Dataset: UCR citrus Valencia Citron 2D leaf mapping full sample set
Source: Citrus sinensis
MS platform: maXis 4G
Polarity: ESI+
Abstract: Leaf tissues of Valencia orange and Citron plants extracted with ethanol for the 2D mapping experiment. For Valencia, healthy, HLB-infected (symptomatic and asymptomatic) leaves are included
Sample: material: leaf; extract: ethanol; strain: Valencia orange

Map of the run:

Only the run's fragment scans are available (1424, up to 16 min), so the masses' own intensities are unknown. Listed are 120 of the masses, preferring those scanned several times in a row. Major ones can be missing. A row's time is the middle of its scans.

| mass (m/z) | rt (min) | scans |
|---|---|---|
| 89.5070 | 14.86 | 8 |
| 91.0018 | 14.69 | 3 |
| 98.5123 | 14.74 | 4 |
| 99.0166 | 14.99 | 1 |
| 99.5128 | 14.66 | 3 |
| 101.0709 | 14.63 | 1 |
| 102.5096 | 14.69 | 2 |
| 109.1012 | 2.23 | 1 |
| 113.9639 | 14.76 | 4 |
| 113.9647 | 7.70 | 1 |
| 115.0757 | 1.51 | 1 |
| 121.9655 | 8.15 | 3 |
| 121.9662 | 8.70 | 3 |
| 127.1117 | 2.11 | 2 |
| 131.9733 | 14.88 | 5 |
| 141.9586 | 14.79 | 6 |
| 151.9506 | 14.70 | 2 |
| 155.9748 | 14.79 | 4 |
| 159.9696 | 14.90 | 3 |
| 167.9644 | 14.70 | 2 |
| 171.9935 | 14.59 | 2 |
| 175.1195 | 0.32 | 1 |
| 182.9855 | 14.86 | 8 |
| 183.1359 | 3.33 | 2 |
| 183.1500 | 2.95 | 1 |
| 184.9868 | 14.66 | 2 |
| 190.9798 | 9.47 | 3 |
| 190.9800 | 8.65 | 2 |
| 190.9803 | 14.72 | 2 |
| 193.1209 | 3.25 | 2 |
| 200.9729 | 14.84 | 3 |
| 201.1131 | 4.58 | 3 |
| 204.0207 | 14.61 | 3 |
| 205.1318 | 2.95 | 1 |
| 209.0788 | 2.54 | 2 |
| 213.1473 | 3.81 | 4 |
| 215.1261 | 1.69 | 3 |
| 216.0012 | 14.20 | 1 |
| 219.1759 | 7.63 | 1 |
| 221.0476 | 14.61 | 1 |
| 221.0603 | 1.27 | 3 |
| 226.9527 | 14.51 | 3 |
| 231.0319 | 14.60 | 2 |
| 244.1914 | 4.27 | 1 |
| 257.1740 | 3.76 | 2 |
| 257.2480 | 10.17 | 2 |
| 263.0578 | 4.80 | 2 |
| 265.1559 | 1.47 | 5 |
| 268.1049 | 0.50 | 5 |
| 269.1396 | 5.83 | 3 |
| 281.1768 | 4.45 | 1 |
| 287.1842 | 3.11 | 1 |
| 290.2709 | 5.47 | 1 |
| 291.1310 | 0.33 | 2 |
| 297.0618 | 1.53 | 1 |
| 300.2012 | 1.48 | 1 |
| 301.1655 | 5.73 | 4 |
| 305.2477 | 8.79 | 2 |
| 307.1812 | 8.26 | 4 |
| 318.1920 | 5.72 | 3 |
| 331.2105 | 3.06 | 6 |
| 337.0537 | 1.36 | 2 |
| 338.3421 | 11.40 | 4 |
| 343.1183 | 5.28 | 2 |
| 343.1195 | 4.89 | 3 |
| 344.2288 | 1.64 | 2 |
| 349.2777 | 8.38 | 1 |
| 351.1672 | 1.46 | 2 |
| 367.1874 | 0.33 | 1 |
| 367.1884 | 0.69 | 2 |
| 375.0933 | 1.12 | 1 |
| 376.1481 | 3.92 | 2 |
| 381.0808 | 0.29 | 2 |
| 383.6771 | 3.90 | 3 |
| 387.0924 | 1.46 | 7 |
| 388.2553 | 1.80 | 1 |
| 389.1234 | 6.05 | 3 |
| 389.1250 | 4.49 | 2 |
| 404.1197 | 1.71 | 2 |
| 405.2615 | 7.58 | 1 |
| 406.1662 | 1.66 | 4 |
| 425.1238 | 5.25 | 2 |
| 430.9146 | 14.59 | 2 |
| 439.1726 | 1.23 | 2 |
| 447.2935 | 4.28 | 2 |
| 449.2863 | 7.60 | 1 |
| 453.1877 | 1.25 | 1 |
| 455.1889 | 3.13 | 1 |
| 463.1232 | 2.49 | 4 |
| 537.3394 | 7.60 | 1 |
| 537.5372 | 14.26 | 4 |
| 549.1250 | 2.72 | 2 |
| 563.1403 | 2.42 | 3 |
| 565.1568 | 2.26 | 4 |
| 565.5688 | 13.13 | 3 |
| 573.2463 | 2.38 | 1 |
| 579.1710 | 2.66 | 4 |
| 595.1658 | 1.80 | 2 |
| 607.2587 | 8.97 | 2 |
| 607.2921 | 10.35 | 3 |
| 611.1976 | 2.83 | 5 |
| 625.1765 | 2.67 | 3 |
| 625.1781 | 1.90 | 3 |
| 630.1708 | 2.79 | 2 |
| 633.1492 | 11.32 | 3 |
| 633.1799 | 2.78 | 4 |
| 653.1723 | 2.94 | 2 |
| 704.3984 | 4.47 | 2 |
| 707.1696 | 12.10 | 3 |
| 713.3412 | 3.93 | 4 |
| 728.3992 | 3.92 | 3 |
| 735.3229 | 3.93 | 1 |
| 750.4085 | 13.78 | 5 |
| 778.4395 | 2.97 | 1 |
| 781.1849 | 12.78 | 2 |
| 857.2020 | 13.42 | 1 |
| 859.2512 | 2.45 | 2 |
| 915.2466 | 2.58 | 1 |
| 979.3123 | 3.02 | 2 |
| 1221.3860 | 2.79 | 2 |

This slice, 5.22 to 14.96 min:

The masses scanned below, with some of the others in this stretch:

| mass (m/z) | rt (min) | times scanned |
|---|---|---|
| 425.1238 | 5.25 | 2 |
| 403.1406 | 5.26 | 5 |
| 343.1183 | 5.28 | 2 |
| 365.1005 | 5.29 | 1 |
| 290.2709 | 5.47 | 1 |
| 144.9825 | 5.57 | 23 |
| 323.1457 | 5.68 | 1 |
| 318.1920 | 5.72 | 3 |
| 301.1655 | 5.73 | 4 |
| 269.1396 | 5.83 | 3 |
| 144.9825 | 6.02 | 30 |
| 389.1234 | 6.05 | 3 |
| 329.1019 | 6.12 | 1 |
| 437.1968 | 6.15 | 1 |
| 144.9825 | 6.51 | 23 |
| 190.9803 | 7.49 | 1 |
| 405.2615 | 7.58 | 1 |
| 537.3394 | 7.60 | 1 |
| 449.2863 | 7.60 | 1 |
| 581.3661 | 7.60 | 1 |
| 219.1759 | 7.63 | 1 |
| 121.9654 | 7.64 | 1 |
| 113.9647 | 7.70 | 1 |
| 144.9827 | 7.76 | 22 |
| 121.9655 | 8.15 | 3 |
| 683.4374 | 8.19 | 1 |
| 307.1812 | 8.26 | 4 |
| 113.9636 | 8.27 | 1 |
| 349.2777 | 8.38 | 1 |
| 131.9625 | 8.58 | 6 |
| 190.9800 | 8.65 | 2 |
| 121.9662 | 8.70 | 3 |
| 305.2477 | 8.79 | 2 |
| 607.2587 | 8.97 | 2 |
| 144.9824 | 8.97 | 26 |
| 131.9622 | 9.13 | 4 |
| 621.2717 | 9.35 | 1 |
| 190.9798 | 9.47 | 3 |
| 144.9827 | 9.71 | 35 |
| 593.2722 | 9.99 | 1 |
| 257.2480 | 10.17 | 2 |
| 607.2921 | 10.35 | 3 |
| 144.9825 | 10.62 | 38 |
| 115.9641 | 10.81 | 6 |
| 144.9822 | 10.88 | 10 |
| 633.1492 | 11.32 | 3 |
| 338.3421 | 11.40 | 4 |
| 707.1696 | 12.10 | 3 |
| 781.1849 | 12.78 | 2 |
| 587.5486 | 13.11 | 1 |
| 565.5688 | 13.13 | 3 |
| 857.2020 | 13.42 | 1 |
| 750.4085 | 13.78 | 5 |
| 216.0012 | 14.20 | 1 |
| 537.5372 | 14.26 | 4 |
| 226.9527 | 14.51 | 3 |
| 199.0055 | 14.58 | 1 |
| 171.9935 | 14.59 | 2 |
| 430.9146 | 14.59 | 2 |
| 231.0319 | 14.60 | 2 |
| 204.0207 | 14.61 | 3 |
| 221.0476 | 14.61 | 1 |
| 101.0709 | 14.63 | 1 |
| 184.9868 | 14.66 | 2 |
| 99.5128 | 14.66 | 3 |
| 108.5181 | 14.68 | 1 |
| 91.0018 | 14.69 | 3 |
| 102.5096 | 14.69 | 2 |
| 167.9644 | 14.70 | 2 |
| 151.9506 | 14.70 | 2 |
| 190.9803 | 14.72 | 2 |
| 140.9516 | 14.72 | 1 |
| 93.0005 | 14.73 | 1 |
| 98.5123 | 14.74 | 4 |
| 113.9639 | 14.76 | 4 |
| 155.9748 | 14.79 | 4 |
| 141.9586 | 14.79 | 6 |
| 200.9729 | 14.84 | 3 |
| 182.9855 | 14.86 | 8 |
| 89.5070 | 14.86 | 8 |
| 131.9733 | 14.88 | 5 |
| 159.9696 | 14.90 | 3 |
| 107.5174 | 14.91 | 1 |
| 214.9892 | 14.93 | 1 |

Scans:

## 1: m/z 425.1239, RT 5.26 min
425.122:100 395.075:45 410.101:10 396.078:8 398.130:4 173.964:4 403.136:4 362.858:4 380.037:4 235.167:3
Likely formula C21H22O8 ([M+Na]+, ion C21H22NaO8+). Estimated probability 0.78. Class: Flavonoids. A better scan would help confirm this.
Fragment ions: 425.122 precursor; 395.075 C19H16NaO8+ (loss of C2H6)

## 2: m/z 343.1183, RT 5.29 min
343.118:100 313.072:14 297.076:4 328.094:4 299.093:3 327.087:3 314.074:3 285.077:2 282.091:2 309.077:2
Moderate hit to Scutellarein tetramethyl ether, COc1ccc(-c2cc(=O)c3c(OC)c(OC)c(OC)cc3o2)cc1; C19H18O6 as [M+H]+. The formula is firmer than the structure.
Fragment ions: 343.118 precursor; 327.087 C18H15O6+ (loss of CH4); 313.072 C17H13O6+ (loss of C2H6); 309.077 C18H13O5+; 297.076 C17H13O5+ (loss of C2H6O); 285.077 C16H13O5+ (loss of C3H6O)

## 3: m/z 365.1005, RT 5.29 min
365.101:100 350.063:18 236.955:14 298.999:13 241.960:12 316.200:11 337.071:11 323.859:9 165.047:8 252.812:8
Appears at about the same time as scan 2, and the two masses fit one molecule, C19H18O6, as [M+H]+ there and [M+Na]+ here. So this ion is probably C19H18NaO6+.

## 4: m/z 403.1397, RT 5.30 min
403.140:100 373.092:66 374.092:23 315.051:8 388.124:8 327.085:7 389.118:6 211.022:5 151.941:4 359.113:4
Appears at about the same time as scan 1, and together they fit one molecule, C21H22O8, as [M+Na]+ there and [M+H]+ here. [M+H]+ of C21H22O8; a weak lead is Nobiletin, COc1ccc(-c2cc(=O)c3c(OC)c(OC)c(OC)c(OC)c3o2)cc1OC or something close to it. Estimated probability 0.58. Class: Flavonoids.
Possible structures for C21H22O8 [M+H]+ (probability): Nobiletin, COc1ccc(-c2cc(=O)c3c(OC)c(OC)c(OC)c(OC)c3o2)cc1OC: 23%; Hexamethylquercetagetin, COc1ccc(-c2oc3cc(OC)c(OC)c(OC)c3c(=O)c2OC)cc1OC: 3%; other: 74%
Fragment ions: 403.140 precursor; 373.092 C19H17O8+ (loss of C2H6); 359.113 C19H19O7+ (loss of C2H4O); 327.085 C18H15O6+ (loss of C3H8O2); 315.051 C16H11O7+ (loss of C5H12O); 211.022 C9H7O6+

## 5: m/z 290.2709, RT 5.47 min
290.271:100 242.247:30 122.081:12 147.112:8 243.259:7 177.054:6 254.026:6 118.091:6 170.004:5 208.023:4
Best ion formula, uncertain: C16H36NO3+. A better scan would help confirm this.

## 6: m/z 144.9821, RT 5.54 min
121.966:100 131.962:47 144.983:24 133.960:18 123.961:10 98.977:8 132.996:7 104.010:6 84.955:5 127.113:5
Likely inorganic or metal-containing ion. Estimated probability 0.80.

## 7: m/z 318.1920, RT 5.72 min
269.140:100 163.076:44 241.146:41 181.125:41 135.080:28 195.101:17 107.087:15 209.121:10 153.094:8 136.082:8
Likely formula C15H24O6 ([M+NH4]+, ion C15H28NO6+). A better scan would help confirm this. Estimated probability 0.92.
Fragment ions: 269.140 C14H21O5+; 163.076 C10H11O2+; 135.080 C9H11O+

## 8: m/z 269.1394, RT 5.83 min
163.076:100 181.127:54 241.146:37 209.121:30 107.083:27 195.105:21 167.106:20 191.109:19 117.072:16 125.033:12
Composition C14H21O5+; not identified further. A better scan would help confirm this. Much of the strong signal is not assigned to this ion.

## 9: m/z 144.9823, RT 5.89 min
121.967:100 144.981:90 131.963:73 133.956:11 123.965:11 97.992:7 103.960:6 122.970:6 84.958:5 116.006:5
Likely inorganic or metal-containing ion. Estimated probability 0.80.

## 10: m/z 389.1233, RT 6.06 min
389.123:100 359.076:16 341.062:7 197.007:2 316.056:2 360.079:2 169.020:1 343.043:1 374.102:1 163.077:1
[M+H]+ of C20H20O8; a weak lead is 5-Demethylnobiletin, COc1ccc(-c2cc(=O)c3c(O)c(OC)c(OC)c(OC)c3o2)cc1OC or something close to it. A better scan would help confirm this. Estimated probability 0.54.
Possible structures for C20H20O8 [M+H]+ (probability): 5-Demethylnobiletin, COc1ccc(-c2cc(=O)c3c(O)c(OC)c(OC)c(OC)c3o2)cc1OC: 10%; UNII-8YB4C23QVN, COc1ccc(-c2cc(=O)c3c(OC)c(OC)c(O)c(OC)c3o2)cc1OC: 10%; 4'-hydroxy-3',5,6,7,8-pentamethoxyflavone, COc1cc(-c2cc(=O)c3c(OC)c(OC)c(OC)c(OC)c3o2)ccc1O: 3%; COc1ccc(-c2cc(=O)c3c(OC)c(OC)c(OC)c(O)c3o2)cc1OC: 3%; other: 74%
Fragment ions: 389.123 precursor; 359.076 C18H15O8+ (loss of C2H6); 341.062 C18H13O7+; 197.007 C8H5O6+

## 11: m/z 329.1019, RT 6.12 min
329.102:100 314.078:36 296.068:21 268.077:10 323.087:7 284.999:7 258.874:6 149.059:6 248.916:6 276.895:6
Likely formula C18H16O6 ([M+H]+, ion C18H17O6+).

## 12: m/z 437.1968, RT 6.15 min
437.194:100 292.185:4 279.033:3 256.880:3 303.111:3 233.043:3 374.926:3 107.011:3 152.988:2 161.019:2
Best ion formula, uncertain: C24H30NaO6+. This ion alone may not settle the call.

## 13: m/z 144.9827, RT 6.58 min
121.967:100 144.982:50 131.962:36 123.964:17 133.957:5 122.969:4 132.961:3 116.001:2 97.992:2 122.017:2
Likely inorganic or metal-containing ion. Estimated probability 0.80.

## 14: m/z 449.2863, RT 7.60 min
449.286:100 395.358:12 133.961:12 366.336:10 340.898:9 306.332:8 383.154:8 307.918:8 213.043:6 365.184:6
Composition C24H42NaO6+; not identified further. This ion alone may not settle the call.

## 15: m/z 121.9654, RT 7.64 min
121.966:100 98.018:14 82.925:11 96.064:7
Likely inorganic or metal-containing ion. A better scan would help confirm this. Estimated probability 0.71.

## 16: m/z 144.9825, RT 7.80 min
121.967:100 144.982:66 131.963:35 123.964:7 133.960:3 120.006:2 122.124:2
Likely inorganic or metal-containing ion. Estimated probability 0.80.

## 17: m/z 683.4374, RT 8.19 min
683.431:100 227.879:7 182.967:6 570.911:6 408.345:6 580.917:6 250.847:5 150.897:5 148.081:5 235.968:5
Best ion formula, uncertain: C35H64NaO11+. This ion alone may not settle the call.

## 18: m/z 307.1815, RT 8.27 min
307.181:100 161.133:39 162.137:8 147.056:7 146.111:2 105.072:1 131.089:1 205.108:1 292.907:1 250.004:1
Composition C20H23N2O+; not identified further. A better scan would help confirm this.

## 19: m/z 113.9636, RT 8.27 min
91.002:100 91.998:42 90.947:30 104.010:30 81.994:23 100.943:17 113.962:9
Likely inorganic or metal-containing ion. A better scan would help confirm this. Estimated probability 0.68.

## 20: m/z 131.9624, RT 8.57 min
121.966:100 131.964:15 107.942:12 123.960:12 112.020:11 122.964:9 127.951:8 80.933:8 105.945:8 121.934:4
Likely inorganic or metal-containing ion. A better scan would help confirm this. Estimated probability 0.75.

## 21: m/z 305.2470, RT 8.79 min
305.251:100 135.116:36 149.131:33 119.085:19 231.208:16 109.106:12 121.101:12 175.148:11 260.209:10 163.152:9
Candidate ion formulas, none certain: C20H33O2+, score 0.68. If right, neutral C20H32O2, [M+H]+. Under C20H33O2+: assigned ions: 175.148 C13H19+, 149.131 C11H17+, 135.116 C10H15+, 121.101 C9H13+, 119.085 C9H11+.

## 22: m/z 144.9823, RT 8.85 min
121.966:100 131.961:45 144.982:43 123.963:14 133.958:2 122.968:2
Likely inorganic or metal-containing ion. Estimated probability 0.80.

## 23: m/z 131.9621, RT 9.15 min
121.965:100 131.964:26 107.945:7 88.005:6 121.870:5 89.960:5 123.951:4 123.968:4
Likely inorganic or metal-containing ion. A better scan would help confirm this. Estimated probability 0.75.

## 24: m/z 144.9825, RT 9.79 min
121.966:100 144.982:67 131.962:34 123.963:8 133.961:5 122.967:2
Likely inorganic or metal-containing ion. Estimated probability 0.80.

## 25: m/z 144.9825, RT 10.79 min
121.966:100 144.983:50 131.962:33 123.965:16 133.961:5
Likely inorganic or metal-containing ion. Estimated probability 0.80.

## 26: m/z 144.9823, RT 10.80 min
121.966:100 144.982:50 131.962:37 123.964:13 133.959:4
Likely inorganic or metal-containing ion. Estimated probability 0.80.

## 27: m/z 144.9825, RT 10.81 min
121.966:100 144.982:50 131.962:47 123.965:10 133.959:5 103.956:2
Likely inorganic or metal-containing ion. Estimated probability 0.80.

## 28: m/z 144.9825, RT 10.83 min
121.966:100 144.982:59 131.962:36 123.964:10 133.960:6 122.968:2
Likely inorganic or metal-containing ion. Estimated probability 0.80.

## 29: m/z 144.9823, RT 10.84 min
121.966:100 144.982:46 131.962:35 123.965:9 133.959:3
Likely inorganic or metal-containing ion. Estimated probability 0.80.

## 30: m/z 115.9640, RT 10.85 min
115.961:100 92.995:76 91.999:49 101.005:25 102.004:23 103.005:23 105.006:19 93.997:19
Likely inorganic or metal-containing ion. A better scan would help confirm this. Estimated probability 0.64.

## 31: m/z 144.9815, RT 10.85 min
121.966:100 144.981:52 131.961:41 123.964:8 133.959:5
Likely inorganic or metal-containing ion. Estimated probability 0.80.

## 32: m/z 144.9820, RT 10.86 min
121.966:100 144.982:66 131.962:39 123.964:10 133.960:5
Likely inorganic or metal-containing ion. Estimated probability 0.80.

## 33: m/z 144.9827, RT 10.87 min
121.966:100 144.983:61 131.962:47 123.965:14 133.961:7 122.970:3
Best ion formula, uncertain: C5H2N2NaS+. A better scan would help confirm this. Much of the strong signal is not assigned to this ion.

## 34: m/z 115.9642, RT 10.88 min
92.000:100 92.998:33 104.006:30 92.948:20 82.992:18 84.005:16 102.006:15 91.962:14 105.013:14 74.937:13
Likely inorganic or metal-containing ion. A better scan would help confirm this. Estimated probability 0.71.

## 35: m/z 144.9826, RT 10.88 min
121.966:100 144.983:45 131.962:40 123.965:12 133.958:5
Best ion formula, uncertain: C5H2N2NaS+. A better scan would help confirm this. Much of the strong signal is not assigned to this ion.

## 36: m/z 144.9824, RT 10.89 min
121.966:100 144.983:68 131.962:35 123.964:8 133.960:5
Likely inorganic or metal-containing ion. Estimated probability 0.80.

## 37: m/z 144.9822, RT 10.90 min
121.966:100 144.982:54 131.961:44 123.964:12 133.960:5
Likely inorganic or metal-containing ion. Estimated probability 0.80.

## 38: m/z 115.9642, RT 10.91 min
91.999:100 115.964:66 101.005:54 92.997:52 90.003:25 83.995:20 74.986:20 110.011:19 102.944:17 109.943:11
Likely inorganic or metal-containing ion. A better scan would help confirm this. Estimated probability 0.66.

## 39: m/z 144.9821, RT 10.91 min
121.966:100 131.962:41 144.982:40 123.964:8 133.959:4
Likely inorganic or metal-containing ion. Estimated probability 0.80.

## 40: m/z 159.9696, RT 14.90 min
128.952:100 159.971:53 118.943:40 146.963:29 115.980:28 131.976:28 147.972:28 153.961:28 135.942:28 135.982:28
Likely inorganic or metal-containing ion. A better scan would help confirm this. Estimated probability 0.78.

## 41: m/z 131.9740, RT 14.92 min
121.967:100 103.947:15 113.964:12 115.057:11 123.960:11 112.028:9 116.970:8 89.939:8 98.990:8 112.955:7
Likely inorganic or metal-containing ion. Estimated probability 0.80.

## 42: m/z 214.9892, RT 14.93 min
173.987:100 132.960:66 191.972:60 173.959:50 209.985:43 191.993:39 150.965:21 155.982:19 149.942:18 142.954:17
Likely inorganic or metal-containing ion. Estimated probability 0.80.

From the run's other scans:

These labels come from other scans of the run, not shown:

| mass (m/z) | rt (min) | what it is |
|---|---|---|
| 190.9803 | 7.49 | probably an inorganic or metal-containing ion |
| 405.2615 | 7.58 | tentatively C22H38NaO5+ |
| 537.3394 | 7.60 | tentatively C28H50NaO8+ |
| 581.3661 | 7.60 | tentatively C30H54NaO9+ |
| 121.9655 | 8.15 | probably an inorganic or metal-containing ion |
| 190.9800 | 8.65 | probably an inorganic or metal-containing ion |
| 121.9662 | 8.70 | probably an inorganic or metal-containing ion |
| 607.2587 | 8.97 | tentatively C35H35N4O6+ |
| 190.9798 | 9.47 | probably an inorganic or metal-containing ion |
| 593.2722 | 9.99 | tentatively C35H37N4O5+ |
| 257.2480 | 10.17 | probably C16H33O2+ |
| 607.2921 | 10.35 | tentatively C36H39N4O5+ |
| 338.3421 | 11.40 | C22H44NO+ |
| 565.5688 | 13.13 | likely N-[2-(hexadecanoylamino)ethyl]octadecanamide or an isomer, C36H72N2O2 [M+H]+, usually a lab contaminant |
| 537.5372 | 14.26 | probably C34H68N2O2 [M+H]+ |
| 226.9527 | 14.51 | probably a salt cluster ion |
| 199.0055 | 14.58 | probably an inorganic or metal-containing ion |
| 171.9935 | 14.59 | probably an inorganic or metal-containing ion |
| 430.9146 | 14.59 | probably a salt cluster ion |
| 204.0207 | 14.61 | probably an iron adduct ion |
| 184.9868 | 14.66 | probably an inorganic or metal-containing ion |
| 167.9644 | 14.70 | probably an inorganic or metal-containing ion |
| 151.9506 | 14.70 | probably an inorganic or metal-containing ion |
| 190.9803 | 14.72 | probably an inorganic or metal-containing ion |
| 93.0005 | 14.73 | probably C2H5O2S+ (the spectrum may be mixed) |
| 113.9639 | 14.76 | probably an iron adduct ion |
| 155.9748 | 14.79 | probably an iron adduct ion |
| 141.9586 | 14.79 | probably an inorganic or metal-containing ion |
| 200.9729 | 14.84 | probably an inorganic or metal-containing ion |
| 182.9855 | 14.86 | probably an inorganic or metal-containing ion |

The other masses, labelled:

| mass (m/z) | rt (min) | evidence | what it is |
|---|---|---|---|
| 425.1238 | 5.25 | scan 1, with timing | probably [M+Na]+ of the molecule that gives 403.1406 (tentatively Nobiletin or an isomer) |
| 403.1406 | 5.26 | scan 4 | tentatively Nobiletin or an isomer, C21H22O8 [M+H]+ |
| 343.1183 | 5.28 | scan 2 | tentatively Scutellarein tetramethyl ether or an isomer, C19H18O6 [M+H]+ |
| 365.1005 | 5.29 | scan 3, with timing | probably [M+Na]+ of the molecule that gives 343.1183 (tentatively Scutellarein tetramethyl ether or an isomer) |
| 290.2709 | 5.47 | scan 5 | tentatively C16H36NO3+ |
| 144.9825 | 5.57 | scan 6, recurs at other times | probably an inorganic or metal-containing ion (perhaps background, or a peak's tail) |
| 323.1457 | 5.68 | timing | probably [M+Na]+ of the molecule that gives 318.1920 (C15H24O6) |
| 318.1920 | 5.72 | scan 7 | probably C15H24O6 [M+NH4]+ |
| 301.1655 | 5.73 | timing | probably [M+H]+ of the molecule that gives 318.1920 (C15H24O6) |
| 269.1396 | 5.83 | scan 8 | probably C14H21O5+ (the spectrum may be mixed) |
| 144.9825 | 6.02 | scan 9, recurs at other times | probably an inorganic or metal-containing ion (perhaps background, or a peak's tail) |
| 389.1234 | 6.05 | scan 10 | tentatively 5-Demethylnobiletin or an isomer, C20H20O8 [M+H]+ |
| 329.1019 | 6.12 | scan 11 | probably C18H16O6 [M+H]+ |
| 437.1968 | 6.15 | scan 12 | tentatively C24H30NaO6+ |
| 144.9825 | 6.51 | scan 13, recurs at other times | probably an inorganic or metal-containing ion (perhaps background, or a peak's tail) |
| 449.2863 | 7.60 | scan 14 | probably C24H42NaO6+ |
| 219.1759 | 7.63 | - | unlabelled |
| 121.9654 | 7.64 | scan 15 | probably an inorganic or metal-containing ion |
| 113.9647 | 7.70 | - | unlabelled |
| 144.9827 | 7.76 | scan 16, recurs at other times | probably an inorganic or metal-containing ion (perhaps background, or a peak's tail) |
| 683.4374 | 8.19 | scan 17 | tentatively C35H64NaO11+ |
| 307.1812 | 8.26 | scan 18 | probably C20H23N2O+ |
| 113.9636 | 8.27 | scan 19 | probably an inorganic or metal-containing ion |
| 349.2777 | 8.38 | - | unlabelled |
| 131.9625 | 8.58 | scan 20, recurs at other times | probably an inorganic or metal-containing ion (perhaps background, or a peak's tail) |
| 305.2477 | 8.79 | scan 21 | unlabelled |
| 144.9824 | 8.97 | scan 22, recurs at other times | probably an inorganic or metal-containing ion (perhaps background, or a peak's tail) |
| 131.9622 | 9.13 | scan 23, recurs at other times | probably an inorganic or metal-containing ion (perhaps background, or a peak's tail) |
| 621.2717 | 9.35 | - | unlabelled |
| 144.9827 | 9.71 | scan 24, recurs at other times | probably an inorganic or metal-containing ion (perhaps background, or a peak's tail) |
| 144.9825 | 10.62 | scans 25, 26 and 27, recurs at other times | probably an inorganic or metal-containing ion (perhaps background, or a peak's tail) |
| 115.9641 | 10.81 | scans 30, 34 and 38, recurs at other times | probably an inorganic or metal-containing ion (perhaps background, or a peak's tail) |
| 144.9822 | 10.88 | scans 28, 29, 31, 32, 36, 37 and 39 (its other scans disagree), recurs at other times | probably an inorganic or metal-containing ion (perhaps background, or a peak's tail) |
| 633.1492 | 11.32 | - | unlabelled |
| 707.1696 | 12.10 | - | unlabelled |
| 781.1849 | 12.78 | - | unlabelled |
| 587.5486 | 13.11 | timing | probably [M+Na]+ of the molecule that gives 565.5688 (likely N-[2-(hexadecanoylamino)ethyl]octadecanamide or an isomer), usually a lab contaminant |
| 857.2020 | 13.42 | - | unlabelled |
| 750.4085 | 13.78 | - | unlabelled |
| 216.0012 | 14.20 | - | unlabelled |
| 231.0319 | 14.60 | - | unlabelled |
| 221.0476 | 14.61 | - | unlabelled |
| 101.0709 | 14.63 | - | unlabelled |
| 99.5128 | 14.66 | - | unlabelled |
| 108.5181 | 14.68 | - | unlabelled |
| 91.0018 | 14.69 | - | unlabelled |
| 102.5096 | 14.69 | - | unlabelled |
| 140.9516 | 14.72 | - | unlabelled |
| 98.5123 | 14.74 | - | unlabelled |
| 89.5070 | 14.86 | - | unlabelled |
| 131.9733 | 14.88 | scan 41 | probably an inorganic or metal-containing ion |
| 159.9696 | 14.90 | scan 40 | probably an inorganic or metal-containing ion |
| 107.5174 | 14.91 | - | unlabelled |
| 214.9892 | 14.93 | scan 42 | probably an inorganic or metal-containing ion |

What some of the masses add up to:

- At 5.26 min, 2 masses probably come from one molecule, tentatively Nobiletin or an isomer (C21H22O8): 403.1406 [M+H]+ and 425.1238 [M+Na]+.
- At 5.28 min, 2 masses probably come from one molecule, tentatively Scutellarein tetramethyl ether or an isomer (C19H18O6): 343.1183 [M+H]+ and 365.1005 [M+Na]+.
- At 5.72 min, 3 masses probably come from one molecule, C15H24O6: 318.1920 [M+NH4]+, 301.1655 [M+H]+ and 323.1457 [M+Na]+.
- At 13.13 min, 2 masses probably come from one molecule, likely N-[2-(hexadecanoylamino)ethyl]octadecanamide or an isomer (C36H72N2O2), usually a lab contaminant: 565.5688 [M+H]+ and 587.5486 [M+Na]+.